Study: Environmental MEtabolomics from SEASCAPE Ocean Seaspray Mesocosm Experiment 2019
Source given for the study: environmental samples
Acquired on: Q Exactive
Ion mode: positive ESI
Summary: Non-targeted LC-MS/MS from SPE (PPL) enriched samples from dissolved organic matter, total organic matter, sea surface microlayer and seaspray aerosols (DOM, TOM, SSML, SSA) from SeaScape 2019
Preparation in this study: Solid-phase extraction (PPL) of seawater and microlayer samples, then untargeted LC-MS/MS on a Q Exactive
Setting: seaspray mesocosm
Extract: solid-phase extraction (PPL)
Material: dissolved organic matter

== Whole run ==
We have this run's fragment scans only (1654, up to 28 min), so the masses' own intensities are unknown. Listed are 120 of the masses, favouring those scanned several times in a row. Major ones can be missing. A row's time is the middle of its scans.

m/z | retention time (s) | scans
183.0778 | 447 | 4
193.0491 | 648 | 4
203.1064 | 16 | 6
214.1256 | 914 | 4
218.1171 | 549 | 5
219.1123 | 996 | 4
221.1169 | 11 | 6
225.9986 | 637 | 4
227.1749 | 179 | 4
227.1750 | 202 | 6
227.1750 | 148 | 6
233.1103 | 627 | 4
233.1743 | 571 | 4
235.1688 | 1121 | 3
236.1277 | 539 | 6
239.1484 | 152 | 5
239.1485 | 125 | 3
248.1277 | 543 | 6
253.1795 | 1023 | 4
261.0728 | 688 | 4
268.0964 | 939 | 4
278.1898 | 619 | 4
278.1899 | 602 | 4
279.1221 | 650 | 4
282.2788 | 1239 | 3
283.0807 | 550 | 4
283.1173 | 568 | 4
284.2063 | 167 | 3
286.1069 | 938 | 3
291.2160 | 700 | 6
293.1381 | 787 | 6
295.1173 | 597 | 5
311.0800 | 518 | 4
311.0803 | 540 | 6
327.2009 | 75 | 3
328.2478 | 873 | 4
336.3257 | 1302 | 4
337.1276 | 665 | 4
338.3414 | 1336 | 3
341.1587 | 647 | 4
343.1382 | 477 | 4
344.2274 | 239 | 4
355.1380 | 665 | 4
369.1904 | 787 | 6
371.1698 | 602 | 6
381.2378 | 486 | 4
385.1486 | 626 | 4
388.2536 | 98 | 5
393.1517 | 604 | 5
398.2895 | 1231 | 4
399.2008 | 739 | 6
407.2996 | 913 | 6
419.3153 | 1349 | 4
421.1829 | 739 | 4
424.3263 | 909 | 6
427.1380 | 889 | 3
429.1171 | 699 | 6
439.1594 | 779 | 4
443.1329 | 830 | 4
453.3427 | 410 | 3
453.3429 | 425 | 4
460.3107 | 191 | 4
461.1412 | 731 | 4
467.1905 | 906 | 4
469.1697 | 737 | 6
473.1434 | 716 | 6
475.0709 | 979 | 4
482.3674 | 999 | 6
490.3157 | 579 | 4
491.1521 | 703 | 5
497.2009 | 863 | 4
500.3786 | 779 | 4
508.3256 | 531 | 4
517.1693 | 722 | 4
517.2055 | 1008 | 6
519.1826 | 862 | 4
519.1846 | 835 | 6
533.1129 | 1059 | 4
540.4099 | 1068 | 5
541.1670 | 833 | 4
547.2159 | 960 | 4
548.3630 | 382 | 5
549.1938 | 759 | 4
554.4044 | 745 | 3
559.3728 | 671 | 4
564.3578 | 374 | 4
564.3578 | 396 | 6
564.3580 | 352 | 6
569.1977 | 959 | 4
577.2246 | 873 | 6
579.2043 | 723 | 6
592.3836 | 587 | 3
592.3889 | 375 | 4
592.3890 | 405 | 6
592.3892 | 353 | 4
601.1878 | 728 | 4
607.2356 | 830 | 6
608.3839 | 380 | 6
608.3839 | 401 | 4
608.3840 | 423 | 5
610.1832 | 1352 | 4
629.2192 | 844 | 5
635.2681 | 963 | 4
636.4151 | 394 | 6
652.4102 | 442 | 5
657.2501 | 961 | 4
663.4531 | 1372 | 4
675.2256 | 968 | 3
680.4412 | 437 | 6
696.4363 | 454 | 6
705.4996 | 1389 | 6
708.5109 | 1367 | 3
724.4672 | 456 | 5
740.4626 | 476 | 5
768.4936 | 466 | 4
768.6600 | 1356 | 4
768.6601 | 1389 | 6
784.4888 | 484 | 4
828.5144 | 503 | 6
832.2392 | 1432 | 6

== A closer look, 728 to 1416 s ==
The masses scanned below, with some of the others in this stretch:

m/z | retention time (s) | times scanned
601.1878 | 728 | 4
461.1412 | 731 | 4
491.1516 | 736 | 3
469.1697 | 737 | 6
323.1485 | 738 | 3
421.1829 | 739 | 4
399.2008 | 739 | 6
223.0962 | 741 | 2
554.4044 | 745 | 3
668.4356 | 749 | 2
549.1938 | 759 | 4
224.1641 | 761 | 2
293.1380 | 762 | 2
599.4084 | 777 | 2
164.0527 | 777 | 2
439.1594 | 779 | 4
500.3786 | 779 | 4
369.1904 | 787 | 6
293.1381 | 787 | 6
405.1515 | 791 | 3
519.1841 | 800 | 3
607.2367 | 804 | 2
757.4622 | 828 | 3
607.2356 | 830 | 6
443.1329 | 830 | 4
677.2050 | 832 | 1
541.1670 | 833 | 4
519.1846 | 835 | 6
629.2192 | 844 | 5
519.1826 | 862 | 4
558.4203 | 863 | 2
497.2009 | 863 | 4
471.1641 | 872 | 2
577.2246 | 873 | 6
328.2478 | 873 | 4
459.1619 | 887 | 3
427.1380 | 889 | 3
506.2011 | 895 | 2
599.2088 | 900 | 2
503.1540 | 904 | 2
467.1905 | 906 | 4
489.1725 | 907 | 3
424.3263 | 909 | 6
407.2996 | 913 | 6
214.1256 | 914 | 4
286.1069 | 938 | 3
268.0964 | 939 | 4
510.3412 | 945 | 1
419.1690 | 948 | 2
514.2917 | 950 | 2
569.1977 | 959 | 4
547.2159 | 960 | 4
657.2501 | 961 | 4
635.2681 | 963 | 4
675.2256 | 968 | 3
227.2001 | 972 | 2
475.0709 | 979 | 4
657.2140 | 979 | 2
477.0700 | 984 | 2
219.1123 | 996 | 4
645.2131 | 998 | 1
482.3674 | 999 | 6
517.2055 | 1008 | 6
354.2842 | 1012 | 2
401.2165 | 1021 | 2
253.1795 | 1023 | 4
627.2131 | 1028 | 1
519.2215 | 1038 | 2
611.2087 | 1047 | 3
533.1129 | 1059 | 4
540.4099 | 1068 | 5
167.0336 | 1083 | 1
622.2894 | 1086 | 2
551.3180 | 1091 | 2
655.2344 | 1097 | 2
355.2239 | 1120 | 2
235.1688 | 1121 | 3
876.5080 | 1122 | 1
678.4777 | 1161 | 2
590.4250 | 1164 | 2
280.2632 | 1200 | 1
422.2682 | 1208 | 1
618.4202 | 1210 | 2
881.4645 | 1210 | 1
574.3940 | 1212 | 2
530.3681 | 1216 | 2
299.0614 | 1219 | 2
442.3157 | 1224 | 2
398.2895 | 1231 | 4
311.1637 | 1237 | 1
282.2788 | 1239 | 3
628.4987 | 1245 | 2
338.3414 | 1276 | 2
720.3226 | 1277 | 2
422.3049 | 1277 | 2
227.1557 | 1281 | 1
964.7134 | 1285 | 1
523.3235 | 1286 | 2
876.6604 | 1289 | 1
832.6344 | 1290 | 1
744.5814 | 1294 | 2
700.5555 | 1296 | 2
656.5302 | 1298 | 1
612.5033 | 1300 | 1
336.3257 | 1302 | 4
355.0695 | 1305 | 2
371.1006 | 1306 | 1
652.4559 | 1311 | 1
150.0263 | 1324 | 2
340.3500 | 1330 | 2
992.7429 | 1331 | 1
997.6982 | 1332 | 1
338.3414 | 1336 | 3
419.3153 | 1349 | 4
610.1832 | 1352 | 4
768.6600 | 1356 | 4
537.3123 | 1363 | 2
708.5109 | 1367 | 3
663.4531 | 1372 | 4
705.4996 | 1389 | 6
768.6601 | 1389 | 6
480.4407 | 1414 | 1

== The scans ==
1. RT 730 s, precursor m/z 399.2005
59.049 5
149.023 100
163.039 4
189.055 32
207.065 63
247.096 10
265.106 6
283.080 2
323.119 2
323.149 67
C20H31O8+; most likely C20H30O8 as [M+H]+. No structure assigned. Confidence 0.93. Likely class: Benzene and substituted derivatives.
Possible structures for C20H30O8 [M+H]+ (probability):
- bis[2-(2-hydroxypropoxy)propyl] benzene-1,4-dicarboxylate, CC(O)COC(C)COC(=O)c1ccc(C(=O)OCC(C)OCC(C)O)cc1 (21%)
- CC(O)COCC(C)OC(=O)c1ccc(C(=O)OC(C)COCC(C)O)cc1 (8%)
- bis[3-(3-hydroxypropoxy)propyl] benzene-1,4-dicarboxylate, O=C(OCCCOCCCO)c1ccc(C(=O)OCCCOCCCO)cc1 (6%)
- bis[3-(3-hydroxypropoxy)propyl] benzene-1,3-dicarboxylate, O=C(OCCCOCCCO)c1cccc(C(=O)OCCCOCCCO)c1 (5%)
- something else (60%)
Annotated peaks:
- 59.049 = C3H7O+
- 149.023 = C8H5O3+
- 163.039 = C9H7O3+
- 189.055 = C11H9O3+
- 207.065 = C11H11O4+
- 265.106 = C14H17O5+
- 323.149 = C17H23O6+

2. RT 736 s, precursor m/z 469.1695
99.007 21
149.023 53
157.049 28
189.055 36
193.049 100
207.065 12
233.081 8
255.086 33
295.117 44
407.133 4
C22H29O11+; most likely C22H28O11 as [M+H]+. No structure assigned. Confidence 0.85.
Annotated peaks:
- 99.007 = C4H3O3+
- 149.023 = C8H5O3+
- 157.049 = C7H9O4+
- 189.055 = C11H9O3+
- 193.049 = C10H9O4+
- 207.065 = C11H11O4+
- 233.081 = C13H13O4+
- 255.086 = C12H15O6+
- 295.117 = C15H19O6+
- 407.133 = C20H23O9+

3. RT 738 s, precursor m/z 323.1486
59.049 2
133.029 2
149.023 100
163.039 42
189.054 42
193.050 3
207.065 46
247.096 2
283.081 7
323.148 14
Composition C17H23O6+; not identified further. Confidence 0.93. Likely class: Benzene and substituted derivatives.
Annotated peaks:
- 149.023 = C8H5O3+
- 163.039 = C9H7O3+
- 189.054 = C11H9O3+
- 207.065 = C11H11O4+
- 323.148 = C17H23O6+ precursor

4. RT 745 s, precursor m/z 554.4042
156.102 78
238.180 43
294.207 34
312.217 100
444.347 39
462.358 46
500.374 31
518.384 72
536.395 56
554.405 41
Composition C31H56NO7+; not identified further. Confidence 0.91.
Annotated peaks:
- 156.102 = C8H14NO2+
- 238.180 = C14H24NO2+
- 294.207 = C17H28NO3+
- 312.217 = C17H30NO4+
- 444.347 = C28H46NO3+
- 462.358 = C28H48NO4+
- 500.374 = C31H50NO4+
- 518.384 = C31H52NO5+
- 536.395 = C31H54NO6+
- 554.405 = C31H56NO7+ precursor

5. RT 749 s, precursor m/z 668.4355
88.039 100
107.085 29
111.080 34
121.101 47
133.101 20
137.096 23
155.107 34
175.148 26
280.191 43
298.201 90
Tentative composition C36H62NO10+. Confidence 0.85.
Annotated peaks:
- 88.039 = C3H6NO2+
- 107.085 = C8H11+
- 111.080 = C7H11O+
- 121.101 = C9H13+
- 133.101 = C10H13+
- 137.096 = C9H13O+
- 155.107 = C9H15O2+
- 175.148 = C13H19+
- 280.191 = C16H26NO3+
- 298.201 = C16H28NO4+

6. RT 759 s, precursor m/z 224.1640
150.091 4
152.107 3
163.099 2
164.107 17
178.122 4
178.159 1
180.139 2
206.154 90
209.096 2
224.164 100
C13H22NO2+; most likely C13H21NO2 as [M+H]+. No structure assigned. Confidence 0.85.
Annotated peaks:
- 164.107 = C10H14NO+
- 178.122 = C11H16NO+
- 206.154 = C13H20NO+
- 224.164 = C13H22NO2+ precursor

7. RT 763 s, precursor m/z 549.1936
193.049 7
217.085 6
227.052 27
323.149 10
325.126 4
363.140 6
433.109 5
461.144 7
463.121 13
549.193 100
C25H34NaO12+; most likely C25H34O12 as [M+Na]+. No structure assigned. Confidence 0.94.
Annotated peaks:
- 193.049 = C10H9O4+
- 217.085 = C13H13O3+
- 227.052 = C8H12NaO6+
- 323.149 = C17H23O6+
- 325.126 = C14H22NaO7+
- 363.140 = C17H24NaO7+
- 433.109 = C19H22NaO10+
- 461.144 = C23H25O10+
- 549.193 = C25H34NaO12+ precursor

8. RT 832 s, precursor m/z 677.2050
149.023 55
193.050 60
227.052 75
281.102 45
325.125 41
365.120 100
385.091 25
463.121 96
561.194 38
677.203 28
C30H38NaO16+; most likely C30H38O16 as [M+Na]+. No structure assigned. Confidence 0.93.
Annotated peaks:
- 149.023 = C8H5O3+
- 193.050 = C10H9O4+
- 227.052 = C8H12NaO6+
- 281.102 = C14H17O6+
- 325.125 = C14H22NaO7+
- 365.120 = C16H22NaO8+
- 385.091 = C20H17O8+
- 561.194 = C26H34NaO12+
- 677.203 = C30H38NaO16+ precursor

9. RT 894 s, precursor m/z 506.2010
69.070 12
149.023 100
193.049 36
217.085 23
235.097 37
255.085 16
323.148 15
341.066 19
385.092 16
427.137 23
C25H32NO10+; most likely C25H28O10 as [M+NH4]+. No structure assigned. Confidence 0.95.
Annotated peaks:
- 69.070 = C5H9+
- 149.023 = C8H5O3+
- 193.049 = C10H9O4+
- 217.085 = C13H13O3+
- 235.097 = C13H15O4+
- 323.148 = C17H23O6+
- 427.137 = C23H23O8+

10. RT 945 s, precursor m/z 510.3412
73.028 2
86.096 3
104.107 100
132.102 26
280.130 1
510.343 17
LDGCC 18:4, CCC=CCC=CCC=CCC=CCCCCC(=O)OCC(O)COC(OCC[N+](C)(C)C)C(=O)[O-] or a close isomer (C28H47NO7, [M+H]+). Confidence 0.91. Likely class: Fatty Acyls.
Possible structures for C28H47NO7 [M+H]+ (probability):
- LDGCC 18:4, CCC=CCC=CCC=CCC=CCCCCC(=O)OCC(O)COC(OCC[N+](C)(C)C)C(=O)[O-] (39%)
- something else (61%)
Annotated peaks:
- 104.107 = C5H14NO+
- 132.102 = C6H14NO2+
- 510.343 = C28H48NO7+ precursor

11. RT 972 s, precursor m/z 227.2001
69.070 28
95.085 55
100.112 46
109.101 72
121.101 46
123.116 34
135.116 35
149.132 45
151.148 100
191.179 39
C14H27O2+; most likely C14H26O2 as [M+H]+. No structure assigned. Confidence 0.90.
Annotated peaks:
- 69.070 = C5H9+
- 95.085 = C7H11+
- 109.101 = C8H13+
- 121.101 = C9H13+
- 123.116 = C9H15+
- 149.132 = C11H17+
- 151.148 = C11H19+
- 191.179 = C14H23+

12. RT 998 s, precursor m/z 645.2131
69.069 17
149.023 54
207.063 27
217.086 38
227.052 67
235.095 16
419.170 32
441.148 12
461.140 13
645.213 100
C30H38NaO14+; most likely C30H38O14 as [M+Na]+. No structure assigned. Confidence 0.92.
Annotated peaks:
- 69.069 = C5H9+
- 149.023 = C8H5O3+
- 207.063 = C9H12NaO4+
- 217.086 = C13H13O3+
- 227.052 = C8H12NaO6+
- 419.170 = C22H27O8+
- 461.140 = C21H26NaO10+
- 645.213 = C30H38NaO14+ precursor

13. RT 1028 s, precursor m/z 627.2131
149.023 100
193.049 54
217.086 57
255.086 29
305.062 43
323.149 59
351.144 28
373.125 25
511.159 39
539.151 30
Formula only (level 4): C33H33F3N2O5S, [M+H]+.
Annotated peaks:
- 255.086 = C10H17F2O3S+
- 323.149 = C15H25F2O3S+
- 539.151 = C33H24F3NOS+•

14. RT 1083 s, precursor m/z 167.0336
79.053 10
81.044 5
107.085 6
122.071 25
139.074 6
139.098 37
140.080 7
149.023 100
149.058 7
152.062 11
C8H7O4+; most likely C8H6O4 as [M+H]+. No structure assigned. Confidence 0.98.
Annotated peaks:
- 79.053 = C6H7+
- 149.023 = C8H5O3+

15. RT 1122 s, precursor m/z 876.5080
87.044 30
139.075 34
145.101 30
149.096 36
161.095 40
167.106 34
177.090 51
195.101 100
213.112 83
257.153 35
C47H70O14, [M+NH4]+: pectenotoxin 2 or an isomer (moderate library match). CC1=CC(C)CC2(C)CCC(O2)C23CCC(C)(CC(O2)C2OC(C)(CC2=O)C(O)C2CCC4(CCCC(O4)C(C)C(=O)OC4CC(C5(O)OCCC(C)C5O)OC4C=C1)O2)O3. Belongs to Macrolides and analogues.
Annotated peaks:
- 139.075 = C8H11O2+
- 149.096 = C10H13O+
- 161.095 = C11H13O+
- 167.106 = C10H15O2+
- 177.090 = C11H13O2+
- 195.101 = C11H15O3+
- 213.112 = C11H17O4+
- 257.153 = C17H21O2+

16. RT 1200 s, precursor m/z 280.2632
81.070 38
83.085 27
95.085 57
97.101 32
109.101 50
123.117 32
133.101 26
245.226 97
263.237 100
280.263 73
Probably FA 18:2 amide, C18H33NO, as [M+H]+. Confidence 0.79.
Annotated peaks:
- 81.070 = C6H9+
- 83.085 = C6H11+
- 95.085 = C7H11+
- 97.101 = C7H13+
- 109.101 = C8H13+
- 123.117 = C9H15+
- 133.101 = C10H13+
- 245.226 = C18H29+
- 263.237 = C18H31O+
- 280.263 = C18H34NO+ precursor

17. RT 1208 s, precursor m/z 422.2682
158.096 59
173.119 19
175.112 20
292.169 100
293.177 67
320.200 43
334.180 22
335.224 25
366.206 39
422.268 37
C27H36NO3+; most likely C27H35NO3 as [M+H]+. No structure assigned. Confidence 0.70.
Annotated peaks:
- 158.096 = C11H12N+
- 173.119 = C12H15N+•
- 175.112 = C12H15O+
- 292.169 = C20H22NO+
- 293.177 = C20H23NO+•
- 320.200 = C22H26NO+
- 334.180 = C22H24NO2+
- 335.224 = C23H29NO+•
- 366.206 = C23H28NO3+
- 422.268 = C27H36NO3+ precursor

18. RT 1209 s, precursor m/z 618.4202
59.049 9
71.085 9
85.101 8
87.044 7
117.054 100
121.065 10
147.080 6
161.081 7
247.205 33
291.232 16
Tentatively CCCCCCCCCc1ccc(OCCOCCOCCOCCOCCOCCOCCOCC(=O)OC)cc1 or a related isomer (C32H56O10, [M+NH4]+). Confidence 0.53. Likely class: Phenol ethers.
Possible structures for C32H56O10 [M+NH4]+ (probability):
- CCCCCCCCCc1ccc(OCCOCCOCCOCCOCCOCCOCCOCC(=O)OC)cc1 (35%)
- CCCCCCCCCc1ccc(OCCOCCOCCOCCOCCOCCOCCOCCC(=O)O)cc1 (7%)
- something else (58%)
Annotated peaks:
- 59.049 = C3H7O+
- 71.085 = C5H11+
- 85.101 = C6H13+
- 87.044 = C4H7O2+
- 117.054 = C5H9O3+
- 121.065 = C8H9O+
- 147.080 = C10H11O+
- 161.081 = C7H13O4+
- 247.205 = C17H27O+
- 291.232 = C19H31O2+

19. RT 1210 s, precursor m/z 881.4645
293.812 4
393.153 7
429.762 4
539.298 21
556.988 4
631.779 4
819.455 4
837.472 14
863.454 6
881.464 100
[M+Na]+ of C47H70O14; best candidate, uncertain: pectenotoxin 2, CC1=CC(C)CC2(C)CCC(O2)C23CCC(C)(CC(O2)C2OC(C)(CC2=O)C(O)C2CCC4(CCCC(O4)C(C)C(=O)OC4CC(C5(O)OCCC(C)C5O)OC4C=C1)O2)O3.

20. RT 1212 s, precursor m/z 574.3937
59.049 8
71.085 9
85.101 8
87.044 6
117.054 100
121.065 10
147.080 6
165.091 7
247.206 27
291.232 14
Tentatively CCCCCCCCCc1ccc(OCCOCCOCCOCCOCCOCCOCC(=O)OC)cc1 or a related isomer (C30H52O9, [M+NH4]+). Confidence 0.53. Likely class: Phenol ethers.
Possible structures for C30H52O9 [M+NH4]+ (probability):
- CCCCCCCCCc1ccc(OCCOCCOCCOCCOCCOCCOCC(=O)OC)cc1 (41%)
- CCCCCCCCCc1ccc(OCCOCCOCCOCCOCCOCCOCCC(=O)O)cc1 (19%)
- something else (40%)
Annotated peaks:
- 59.049 = C3H7O+
- 71.085 = C5H11+
- 85.101 = C6H13+
- 87.044 = C4H7O2+
- 117.054 = C5H9O3+
- 121.065 = C8H9O+
- 147.080 = C10H11O+
- 165.091 = C10H13O2+
- 247.206 = C17H27O+
- 291.232 = C19H31O2+

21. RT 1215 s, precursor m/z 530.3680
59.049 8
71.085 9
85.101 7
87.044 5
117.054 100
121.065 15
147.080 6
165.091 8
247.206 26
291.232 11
Tentatively CCCCCCCCCc1ccc(OCCOCCOCCOCCOCCOCC(=O)OC)cc1 or a related isomer (C28H48O8, [M+NH4]+). Confidence 0.51.
Possible structures for C28H48O8 [M+NH4]+ (probability):
- CCCCCCCCCc1ccc(OCCOCCOCCOCCOCCOCC(=O)OC)cc1 (27%)
- CCCCCCC(C)(C)c1ccc(OCCOCCOCCOCCOCCOCC(=O)OC)cc1 (in silico) (9%)
- something else (64%)
Annotated peaks:
- 59.049 = C3H7O+
- 71.085 = C5H11+
- 85.101 = C6H13+
- 87.044 = C4H7O2+
- 117.054 = C5H9O3+
- 121.065 = C8H9O+
- 147.080 = C10H11O+
- 165.091 = C10H13O2+
- 247.206 = C17H27O+
- 291.232 = C19H31O2+

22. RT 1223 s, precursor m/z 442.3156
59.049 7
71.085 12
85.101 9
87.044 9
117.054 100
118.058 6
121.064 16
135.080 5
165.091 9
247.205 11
Tentatively CCCCCCCCCc1ccc(OCCOCCOCCOCC(=O)OC)cc1 or a related isomer (C24H40O6, [M+NH4]+). Confidence 0.52. Likely class: Phenol ethers.
Possible structures for C24H40O6 [M+NH4]+ (probability):
- CCCCCCCCCc1ccc(OCCOCCOCCOCC(=O)OC)cc1 (43%)
- CCCCCCC(C)(C)c1ccc(OCCOCCOCCOCC(=O)OC)cc1 (in silico) (4%)
- something else (53%)
Annotated peaks:
- 59.049 = C3H7O+
- 71.085 = C5H11+
- 85.101 = C6H13+
- 87.044 = C4H7O2+
- 117.054 = C5H9O3+
- 121.064 = C8H9O+
- 135.080 = C9H11O+
- 165.091 = C10H13O2+
- 247.205 = C17H27O+

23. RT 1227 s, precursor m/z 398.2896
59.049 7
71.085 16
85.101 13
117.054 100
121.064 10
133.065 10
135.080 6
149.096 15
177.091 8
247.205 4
Tentatively methyl 2-[2-[2-(4-nonylphenoxy)ethoxy]ethoxy]acetate, CCCCCCCCCc1ccc(OCCOCCOCC(=O)OC)cc1 or a related isomer (C22H36O5, [M+NH4]+). Confidence 0.50.
Annotated peaks:
- 59.049 = C3H7O+
- 71.085 = C5H11+
- 85.101 = C6H13+
- 117.054 = C5H9O3+
- 121.064 = C8H9O+
- 133.065 = C9H9O+
- 135.080 = C9H11O+
- 149.096 = C10H13O+
- 177.091 = C11H13O2+
- 247.205 = C17H27O+

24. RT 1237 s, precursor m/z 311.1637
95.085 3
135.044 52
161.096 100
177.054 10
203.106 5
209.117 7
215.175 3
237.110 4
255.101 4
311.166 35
Neutral formula C20H22O3 ([M+H]+); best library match Avobenzone, SMILES COc1ccc(C(=O)CC(=O)c2ccc(C(C)(C)C)cc2)cc1. Class: Phenylpropanoids and polyketides / Linear 1,3-diarylpropanoids.
Annotated peaks:
- 95.085 = C7H11+
- 135.044 = C8H7O2+ methylenedioxybenzyl or methoxybenzoyl
- 161.096 = C11H13O+ from *C(=O)c1ccc(C(C)(C)C)cc1
- 177.054 = C10H9O3+ from *C(=O)CC(=O)c1ccc(OC)cc1
- 203.106 = C13H15O2+ from *C(=O)CC(=O)c1ccc(C(C)(C)C)cc1
- 255.101 = C16H15O3+ from *c1ccc(C(=O)CC(=O)c2ccc(OC)cc2)cc1
- 311.166 = C20H23O3+ precursor

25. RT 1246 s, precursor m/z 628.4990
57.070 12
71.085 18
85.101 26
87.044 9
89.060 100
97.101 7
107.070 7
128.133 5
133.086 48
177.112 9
C32H70NO10+; most likely C32H66O10 as [M+NH4]+. No structure assigned. Confidence 0.93. Likely class: Organooxygen compounds.
Possible structures for C32H66O10 [M+NH4]+ (probability):
- CCCCCCCCCCCCCCOCCOCCOCCOCCOCCOCCOCCOCCOCCO (50%)
- something else (50%)
Annotated peaks:
- 57.070 = C4H9+
- 71.085 = C5H11+
- 85.101 = C6H13+
- 87.044 = C4H7O2+
- 89.060 = C4H9O2+
- 97.101 = C7H13+
- 107.070 = C4H11O3+
- 133.086 = C6H13O3+
- 177.112 = C8H17O4+

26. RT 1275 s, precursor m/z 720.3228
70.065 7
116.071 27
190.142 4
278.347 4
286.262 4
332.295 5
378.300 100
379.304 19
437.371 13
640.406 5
Fragments with one fitting formula: 116.071 C5H10NO2+, 70.065 C4H8N+.

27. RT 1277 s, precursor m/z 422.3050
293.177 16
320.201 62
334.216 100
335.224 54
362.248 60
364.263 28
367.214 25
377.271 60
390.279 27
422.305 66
Tentative composition C28H40NO2+. Confidence 0.89.
Annotated peaks:
- 293.177 = C20H23NO+•
- 320.201 = C22H26NO+
- 334.216 = C23H28NO+
- 335.224 = C23H29NO+•
- 362.248 = C25H32NO+
- 364.263 = C25H34NO+
- 377.271 = C26H35NO+•
- 390.279 = C27H36NO+
- 422.305 = C28H40NO2+ precursor

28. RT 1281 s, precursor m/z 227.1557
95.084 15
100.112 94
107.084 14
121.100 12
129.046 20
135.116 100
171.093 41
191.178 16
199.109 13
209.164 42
Mass differences fit C4H8 to 171.093. Fragments with one fitting formula: 135.116 C10H15+, 100.112 C6H14N+.

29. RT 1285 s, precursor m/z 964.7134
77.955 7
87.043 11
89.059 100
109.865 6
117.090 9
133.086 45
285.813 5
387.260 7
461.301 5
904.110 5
Tentatively CCCCCCCCCCCCCCCCOCCOCCOCCOCCOCCOCCOCCOCCOCCOCCOCCOCCOCCOCCOCCOCCO or a related isomer (C48H98O17, [M+NH4]+). Confidence 0.59. Likely class: Organooxygen compounds.
Annotated peaks:
- 87.043 = C4H7O2+
- 89.059 = C4H9O2+
- 117.090 = C6H13O2+
- 133.086 = C6H13O3+

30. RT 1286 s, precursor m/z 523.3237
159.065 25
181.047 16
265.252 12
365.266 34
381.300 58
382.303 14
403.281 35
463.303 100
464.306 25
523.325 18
C27H48NaO8+; most likely C27H48O8 as [M+Na]+. No structure assigned. Confidence 0.96.
Annotated peaks:
- 159.065 = C7H11O4+
- 181.047 = C7H10NaO4+
- 265.252 = C18H33O+
- 365.266 = C20H38NaO4+
- 381.300 = C23H41O4+
- 403.281 = C23H40NaO4+
- 463.303 = C25H44NaO6+
- 523.325 = C27H48NaO8+ precursor

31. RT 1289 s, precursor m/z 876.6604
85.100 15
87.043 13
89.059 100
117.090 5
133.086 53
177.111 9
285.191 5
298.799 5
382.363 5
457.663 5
Tentatively CCCCCCCCCCCCCCCCOCCOCCOCCOCCOCCOCCOCCOCCOCCOCCOCCOCCOCCOCCO or a related isomer (C44H90O15, [M+NH4]+). Confidence 0.51. Likely class: Organooxygen compounds.
Possible structures for C44H90O15 [M+NH4]+ (probability):
- CCCCCCCCCCCCCCCCOCCOCCOCCOCCOCCOCCOCCOCCOCCOCCOCCOCCOCCOCCO (43%)
- something else (57%)
Annotated peaks:
- 85.100 = C6H13+
- 87.043 = C4H7O2+
- 89.059 = C4H9O2+
- 117.090 = C6H13O2+
- 133.086 = C6H13O3+

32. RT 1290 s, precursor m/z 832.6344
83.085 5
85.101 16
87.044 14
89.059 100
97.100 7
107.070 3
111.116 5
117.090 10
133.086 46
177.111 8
Tentatively CCCCCCCCCCCCCCCCOCCOCCOCCOCCOCCOCCOCCOCCOCCOCCOCCOCCOCCO or a related isomer (C42H86O14, [M+NH4]+). Confidence 0.51. Likely class: Organooxygen compounds.
Annotated peaks:
- 83.085 = C6H11+
- 85.101 = C6H13+
- 87.044 = C4H7O2+
- 89.059 = C4H9O2+
- 97.100 = C7H13+
- 111.116 = C8H15+
- 117.090 = C6H13O2+
- 133.086 = C6H13O3+
- 177.111 = C8H17O4+

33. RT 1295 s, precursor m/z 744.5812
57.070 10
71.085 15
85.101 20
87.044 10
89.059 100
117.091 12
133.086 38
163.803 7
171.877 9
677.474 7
Tentatively CCCCCCCCCCCCCCCCOCCOCCOCCOCCOCCOCCOCCOCCOCCOCCOCCO or a related isomer (C38H78O12, [M+NH4]+). Confidence 0.61. Likely class: Organooxygen compounds.
Annotated peaks:
- 57.070 = C4H9+
- 71.085 = C5H11+
- 85.101 = C6H13+
- 87.044 = C4H7O2+
- 89.059 = C4H9O2+
- 117.091 = C6H13O2+
- 133.086 = C6H13O3+

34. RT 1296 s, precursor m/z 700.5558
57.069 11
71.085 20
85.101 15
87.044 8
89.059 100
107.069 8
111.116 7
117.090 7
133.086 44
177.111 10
Tentatively CCCCCCCCCCCCCCCCOCCOCCOCCOCCOCCOCCOCCOCCOCCOCCO or a related isomer (C36H74O11, [M+NH4]+). Confidence 0.52. Likely class: Organooxygen compounds.
Possible structures for C36H74O11 [M+NH4]+ (probability):
- CCCCCCCCCCCCCCCCOCCOCCOCCOCCOCCOCCOCCOCCOCCOCCO (40%)
- something else (60%)
Annotated peaks:
- 57.069 = C4H9+
- 71.085 = C5H11+
- 85.101 = C6H13+
- 87.044 = C4H7O2+
- 89.059 = C4H9O2+
- 107.069 = C4H11O3+
- 111.116 = C8H15+
- 117.090 = C6H13O2+
- 133.086 = C6H13O3+
- 177.111 = C8H17O4+

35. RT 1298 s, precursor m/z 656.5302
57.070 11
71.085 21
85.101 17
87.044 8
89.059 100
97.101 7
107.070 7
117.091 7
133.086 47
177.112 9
Tentatively CCCCCCCCCCCCCCCCOCCOCCOCCOCCOCCOCCOCCOCCOCCO or a related isomer (C34H70O10, [M+NH4]+). Confidence 0.70. Likely class: Organooxygen compounds.
Annotated peaks:
- 57.070 = C4H9+
- 71.085 = C5H11+
- 85.101 = C6H13+
- 87.044 = C4H7O2+
- 97.101 = C7H13+
- 107.070 = C4H11O3+
- 117.091 = C6H13O2+

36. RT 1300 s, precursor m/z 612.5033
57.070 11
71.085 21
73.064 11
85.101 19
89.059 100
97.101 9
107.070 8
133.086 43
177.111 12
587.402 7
Tentatively CCCCCCCCCCCCCCCCOCCOCCOCCOCCOCCOCCOCCOCCO or a related isomer (C32H66O9, [M+NH4]+). Confidence 0.66. Likely class: Organooxygen compounds.
Annotated peaks:
- 57.070 = C4H9+
- 71.085 = C5H11+
- 73.064 = C4H9O+
- 85.101 = C6H13+
- 97.101 = C7H13+
- 107.070 = C4H11O3+

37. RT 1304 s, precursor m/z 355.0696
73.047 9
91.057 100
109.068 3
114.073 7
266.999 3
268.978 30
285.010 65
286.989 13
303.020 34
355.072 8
Reads as siloxane background ion. Confidence 0.95.

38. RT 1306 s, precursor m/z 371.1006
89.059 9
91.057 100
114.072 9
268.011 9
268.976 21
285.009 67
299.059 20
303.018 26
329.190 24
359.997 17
Reads as siloxane background ion. Confidence 0.95.

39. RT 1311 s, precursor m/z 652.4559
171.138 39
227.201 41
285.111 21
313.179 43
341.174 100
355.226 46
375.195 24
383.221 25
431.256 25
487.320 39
Fragments with one fitting formula: 171.138 C10H19O2+.

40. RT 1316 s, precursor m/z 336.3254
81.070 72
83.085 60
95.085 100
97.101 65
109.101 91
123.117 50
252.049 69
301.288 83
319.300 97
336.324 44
A weak lead: FA 22:2 amide, C22H41NO, [M+H]+. Confidence 0.72.
Annotated peaks:
- 81.070 = C6H9+
- 83.085 = C6H11+
- 95.085 = C7H11+
- 97.101 = C7H13+
- 109.101 = C8H13+
- 123.117 = C9H15+
- 301.288 = C22H37+
- 336.324 = C22H42NO+ precursor

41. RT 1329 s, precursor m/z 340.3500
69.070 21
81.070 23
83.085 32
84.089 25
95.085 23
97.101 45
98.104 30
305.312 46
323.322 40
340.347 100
Mass differences fit H2O + NH3 to 305.312. Fragments with one fitting formula: 97.101 C7H13+, 95.085 C7H11+, 83.085 C6H11+, 81.070 C6H9+, 69.070 C5H9+.

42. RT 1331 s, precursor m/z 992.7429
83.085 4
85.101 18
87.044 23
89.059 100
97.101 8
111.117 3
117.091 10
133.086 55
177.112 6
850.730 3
Tentatively CCCCCCCCCCCCCCCCCCOCCOCCOCCOCCOCCOCCOCCOCCOCCOCCOCCOCCOCCOCCOCCOCCO or a related isomer (C50H102O17, [M+NH4]+). Confidence 0.51.
Annotated peaks:
- 83.085 = C6H11+
- 85.101 = C6H13+
- 87.044 = C4H7O2+
- 89.059 = C4H9O2+
- 97.101 = C7H13+
- 117.091 = C6H13O2+
- 133.086 = C6H13O3+
- 177.112 = C8H17O4+

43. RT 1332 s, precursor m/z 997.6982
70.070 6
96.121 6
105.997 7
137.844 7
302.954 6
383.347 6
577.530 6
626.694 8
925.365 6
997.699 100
Appears at about the same time as scan 42, and the two masses fit one molecule, C50H102O17, as [M+NH4]+ there and [M+Na]+ here. So this ion is probably C50H102NaO17+.

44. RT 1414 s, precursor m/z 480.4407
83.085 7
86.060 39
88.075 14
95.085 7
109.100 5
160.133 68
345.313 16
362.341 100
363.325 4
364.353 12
Tentative composition C30H58NO3+. Confidence 0.53.
Annotated peaks:
- 83.085 = C6H11+
- 86.060 = C4H8NO+
- 88.075 = C4H10NO+
- 95.085 = C7H11+
- 109.100 = C8H13+
- 160.133 = C8H18NO2+
- 362.341 = C24H44NO+
- 363.325 = C24H43O2+

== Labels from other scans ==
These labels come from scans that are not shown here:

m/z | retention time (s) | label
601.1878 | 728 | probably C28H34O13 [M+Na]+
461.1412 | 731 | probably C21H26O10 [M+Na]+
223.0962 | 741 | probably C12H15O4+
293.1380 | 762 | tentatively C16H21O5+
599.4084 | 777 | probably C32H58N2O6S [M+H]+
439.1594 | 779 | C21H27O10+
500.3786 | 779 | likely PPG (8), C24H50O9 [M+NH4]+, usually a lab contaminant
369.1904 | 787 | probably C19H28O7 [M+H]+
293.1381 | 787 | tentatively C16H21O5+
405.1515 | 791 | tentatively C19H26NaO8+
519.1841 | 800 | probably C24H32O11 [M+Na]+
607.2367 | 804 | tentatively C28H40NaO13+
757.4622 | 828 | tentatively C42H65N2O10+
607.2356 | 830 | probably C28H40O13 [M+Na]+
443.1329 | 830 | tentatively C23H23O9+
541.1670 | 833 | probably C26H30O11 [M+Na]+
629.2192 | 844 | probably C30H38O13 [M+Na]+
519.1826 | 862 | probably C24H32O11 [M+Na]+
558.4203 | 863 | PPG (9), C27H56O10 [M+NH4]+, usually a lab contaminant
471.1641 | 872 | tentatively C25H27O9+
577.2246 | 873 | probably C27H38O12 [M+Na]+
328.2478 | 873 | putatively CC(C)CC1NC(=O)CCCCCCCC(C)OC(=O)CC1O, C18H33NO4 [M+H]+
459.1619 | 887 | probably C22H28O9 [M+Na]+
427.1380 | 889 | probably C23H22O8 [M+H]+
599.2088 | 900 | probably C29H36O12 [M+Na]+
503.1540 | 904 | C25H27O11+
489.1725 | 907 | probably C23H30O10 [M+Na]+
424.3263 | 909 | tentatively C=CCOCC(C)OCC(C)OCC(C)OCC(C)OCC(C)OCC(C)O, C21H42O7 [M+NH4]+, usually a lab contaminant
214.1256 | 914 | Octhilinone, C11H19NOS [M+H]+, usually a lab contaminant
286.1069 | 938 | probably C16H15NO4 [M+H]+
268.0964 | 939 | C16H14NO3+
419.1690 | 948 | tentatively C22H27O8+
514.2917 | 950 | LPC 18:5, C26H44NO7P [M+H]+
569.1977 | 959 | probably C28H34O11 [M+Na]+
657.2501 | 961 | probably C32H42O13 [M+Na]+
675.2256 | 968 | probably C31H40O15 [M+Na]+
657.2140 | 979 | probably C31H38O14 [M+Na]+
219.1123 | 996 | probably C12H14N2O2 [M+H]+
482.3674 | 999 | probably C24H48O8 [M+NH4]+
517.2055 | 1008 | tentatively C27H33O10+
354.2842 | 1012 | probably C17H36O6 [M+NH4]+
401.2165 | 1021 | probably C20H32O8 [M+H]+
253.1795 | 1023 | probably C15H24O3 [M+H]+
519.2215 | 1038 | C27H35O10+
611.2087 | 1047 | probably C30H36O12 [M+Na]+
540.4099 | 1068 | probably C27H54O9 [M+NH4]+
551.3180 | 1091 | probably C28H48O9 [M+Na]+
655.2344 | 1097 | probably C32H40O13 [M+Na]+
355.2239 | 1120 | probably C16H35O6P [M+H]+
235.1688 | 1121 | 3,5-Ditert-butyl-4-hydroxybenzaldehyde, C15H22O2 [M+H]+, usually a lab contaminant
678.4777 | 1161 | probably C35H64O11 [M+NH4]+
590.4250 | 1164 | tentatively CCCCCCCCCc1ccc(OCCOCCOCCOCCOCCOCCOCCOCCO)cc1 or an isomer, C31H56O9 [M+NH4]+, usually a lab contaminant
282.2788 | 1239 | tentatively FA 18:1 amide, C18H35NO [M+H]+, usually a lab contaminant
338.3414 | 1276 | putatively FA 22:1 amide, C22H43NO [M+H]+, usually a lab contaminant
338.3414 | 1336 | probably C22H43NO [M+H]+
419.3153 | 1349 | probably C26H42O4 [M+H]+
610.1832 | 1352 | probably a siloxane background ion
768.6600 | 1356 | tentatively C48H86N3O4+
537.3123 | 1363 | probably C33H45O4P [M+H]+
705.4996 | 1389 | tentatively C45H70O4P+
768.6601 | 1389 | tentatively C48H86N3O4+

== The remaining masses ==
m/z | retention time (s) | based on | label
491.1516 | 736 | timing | probably [M+Na]+ of the molecule that gives 469.1697 (C22H28O11)
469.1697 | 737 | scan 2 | probably C22H28O11 [M+H]+
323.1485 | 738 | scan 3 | C17H23O6+
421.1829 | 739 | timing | probably [M+Na]+ of the molecule that gives 399.2008 (C20H30O8)
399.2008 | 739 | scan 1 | probably C20H30O8 [M+H]+
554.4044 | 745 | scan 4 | C31H56NO7+
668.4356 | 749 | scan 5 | tentatively C36H62NO10+
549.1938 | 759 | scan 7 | probably C25H34O12 [M+Na]+
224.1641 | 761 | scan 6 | probably C13H21NO2 [M+H]+
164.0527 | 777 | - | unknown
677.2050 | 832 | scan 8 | probably C30H38O16 [M+Na]+
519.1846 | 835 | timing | probably [M+H]+ of the molecule that gives 541.1670 (C26H30O11)
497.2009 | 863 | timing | probably [M+H]+ of the molecule that gives 519.1826 (C24H32O11)
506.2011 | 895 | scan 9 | probably C25H28O10 [M+NH4]+
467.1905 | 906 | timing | probably [M+H]+ of the molecule that gives 489.1725 (C23H30O10)
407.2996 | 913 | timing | probably [M+H]+ of the molecule that gives 424.3263 (tentatively C=CCOCC(C)OCC(C)OCC(C)OCC(C)OCC(C)OCC(C)O), usually a lab contaminant
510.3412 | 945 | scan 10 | LDGCC 18:4 or an isomer, C28H47NO7 [M+H]+
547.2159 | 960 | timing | probably [M+H]+ of the molecule that gives 569.1977 (C28H34O11)
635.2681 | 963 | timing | probably [M+H]+ of the molecule that gives 657.2501 (C32H42O13)
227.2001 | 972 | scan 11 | probably C14H26O2 [M+H]+
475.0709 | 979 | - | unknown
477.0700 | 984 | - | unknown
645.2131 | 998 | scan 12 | probably C30H38O14 [M+Na]+
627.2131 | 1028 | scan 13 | probably C33H33F3N2O5S [M+H]+
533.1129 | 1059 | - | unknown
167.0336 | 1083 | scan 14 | probably C8H6O4 [M+H]+
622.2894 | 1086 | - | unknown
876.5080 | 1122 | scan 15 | tentatively pectenotoxin 2 or an isomer, C47H70O14 [M+NH4]+
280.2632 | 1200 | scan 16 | likely FA 18:2 amide, C18H33NO [M+H]+
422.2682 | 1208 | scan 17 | probably C27H35NO3 [M+H]+
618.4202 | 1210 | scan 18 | tentatively CCCCCCCCCc1ccc(OCCOCCOCCOCCOCCOCCOCCOCC(=O)OC)cc1 or an isomer, C32H56O10 [M+NH4]+, usually a lab contaminant
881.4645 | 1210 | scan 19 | tentatively pectenotoxin 2, C47H70O14 [M+Na]+
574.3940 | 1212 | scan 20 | tentatively CCCCCCCCCc1ccc(OCCOCCOCCOCCOCCOCCOCC(=O)OC)cc1 or an isomer, C30H52O9 [M+NH4]+, usually a lab contaminant
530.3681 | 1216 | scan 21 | tentatively CCCCCCCCCc1ccc(OCCOCCOCCOCCOCCOCC(=O)OC)cc1 or an isomer, C28H48O8 [M+NH4]+, usually a lab contaminant
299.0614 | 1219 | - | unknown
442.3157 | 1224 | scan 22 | tentatively CCCCCCCCCc1ccc(OCCOCCOCCOCC(=O)OC)cc1 or an isomer, C24H40O6 [M+NH4]+, usually a lab contaminant
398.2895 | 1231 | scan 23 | tentatively methyl 2-[2-[2-(4-nonylphenoxy)ethoxy]ethoxy]acetate or an isomer, C22H36O5 [M+NH4]+, usually a lab contaminant
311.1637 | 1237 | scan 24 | putatively Avobenzone, C20H22O3 [M+H]+
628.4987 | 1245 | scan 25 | probably C32H66O10 [M+NH4]+
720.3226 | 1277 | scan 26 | unknown
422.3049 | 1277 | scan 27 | tentatively C28H40NO2+
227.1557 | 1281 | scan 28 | unknown
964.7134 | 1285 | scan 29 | tentatively CCCCCCCCCCCCCCCCOCCOCCOCCOCCOCCOCCOCCOCCOCCOCCOCCOCCOCCOCCOCCOCCO or an isomer, C48H98O17 [M+NH4]+, usually a lab contaminant
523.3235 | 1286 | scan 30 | probably C27H48O8 [M+Na]+
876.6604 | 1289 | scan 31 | tentatively CCCCCCCCCCCCCCCCOCCOCCOCCOCCOCCOCCOCCOCCOCCOCCOCCOCCOCCOCCO or an isomer, C44H90O15 [M+NH4]+, usually a lab contaminant
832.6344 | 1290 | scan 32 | tentatively CCCCCCCCCCCCCCCCOCCOCCOCCOCCOCCOCCOCCOCCOCCOCCOCCOCCOCCO or an isomer, C42H86O14 [M+NH4]+, usually a lab contaminant
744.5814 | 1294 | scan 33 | tentatively CCCCCCCCCCCCCCCCOCCOCCOCCOCCOCCOCCOCCOCCOCCOCCOCCO or an isomer, C38H78O12 [M+NH4]+, usually a lab contaminant
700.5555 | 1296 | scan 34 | tentatively CCCCCCCCCCCCCCCCOCCOCCOCCOCCOCCOCCOCCOCCOCCOCCO or an isomer, C36H74O11 [M+NH4]+, usually a lab contaminant
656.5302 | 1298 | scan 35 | tentatively CCCCCCCCCCCCCCCCOCCOCCOCCOCCOCCOCCOCCOCCOCCO or an isomer, C34H70O10 [M+NH4]+, usually a lab contaminant
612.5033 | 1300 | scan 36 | tentatively CCCCCCCCCCCCCCCCOCCOCCOCCOCCOCCOCCOCCOCCO or an isomer, C32H66O9 [M+NH4]+, usually a lab contaminant
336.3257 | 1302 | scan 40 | tentatively FA 22:2 amide, C22H41NO [M+H]+, usually a lab contaminant
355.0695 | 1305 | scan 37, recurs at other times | probably a siloxane background ion (perhaps background, or a peak's tail)
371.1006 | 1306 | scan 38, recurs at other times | probably a siloxane background ion (perhaps background, or a peak's tail)
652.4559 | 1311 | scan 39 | unknown
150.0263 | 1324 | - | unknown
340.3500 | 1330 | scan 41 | unknown
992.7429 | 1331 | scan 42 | tentatively CCCCCCCCCCCCCCCCCCOCCOCCOCCOCCOCCOCCOCCOCCOCCOCCOCCOCCOCCOCCOCCOCCO or an isomer, C50H102O17 [M+NH4]+, usually a lab contaminant
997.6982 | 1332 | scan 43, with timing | probably [M+Na]+ of the molecule that gives 992.7429 (C50H102O17), usually a lab contaminant
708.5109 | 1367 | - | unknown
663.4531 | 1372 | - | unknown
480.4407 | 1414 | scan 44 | tentatively C30H58NO3+

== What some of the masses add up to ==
- At 737 s, 2 masses probably come from one molecule, C22H28O11: 469.1697 [M+H]+ and 491.1516 [M+Na]+.
- At 739 s, 2 masses probably come from one molecule, C20H30O8: 399.2008 [M+H]+ and 421.1829 [M+Na]+.
- At 833 s, 2 masses probably come from one molecule, C26H30O11: 541.1670 [M+Na]+ and 519.1846 [M+H]+.
- At 862 s, 2 masses probably come from one molecule, C24H32O11: 519.1826 [M+Na]+ and 497.2009 [M+H]+.
- At 907 s, 2 masses probably come from one molecule, C23H30O10: 489.1725 [M+Na]+ and 467.1905 [M+H]+.
- At 909 s, 2 masses probably come from one molecule, tentatively C=CCOCC(C)OCC(C)OCC(C)OCC(C)OCC(C)OCC(C)O (C21H42O7), usually a lab contaminant: 424.3263 [M+NH4]+ and 407.2996 [M+H]+.
- At 959 s, 2 masses probably come from one molecule, C28H34O11: 569.1977 [M+Na]+ and 547.2159 [M+H]+.
- At 961 s, 2 masses probably come from one molecule, C32H42O13: 657.2501 [M+Na]+ and 635.2681 [M+H]+.
- At 1331 s, 2 masses probably come from one molecule, tentatively CCCCCCCCCCCCCCCCCCOCCOCCOCCOCCOCCOCCOCCOCCOCCOCCOCCOCCOCCOCCOCCOCCO or an isomer (C50H102O17), usually a lab contaminant: 992.7429 [M+NH4]+ and 997.6982 [M+Na]+.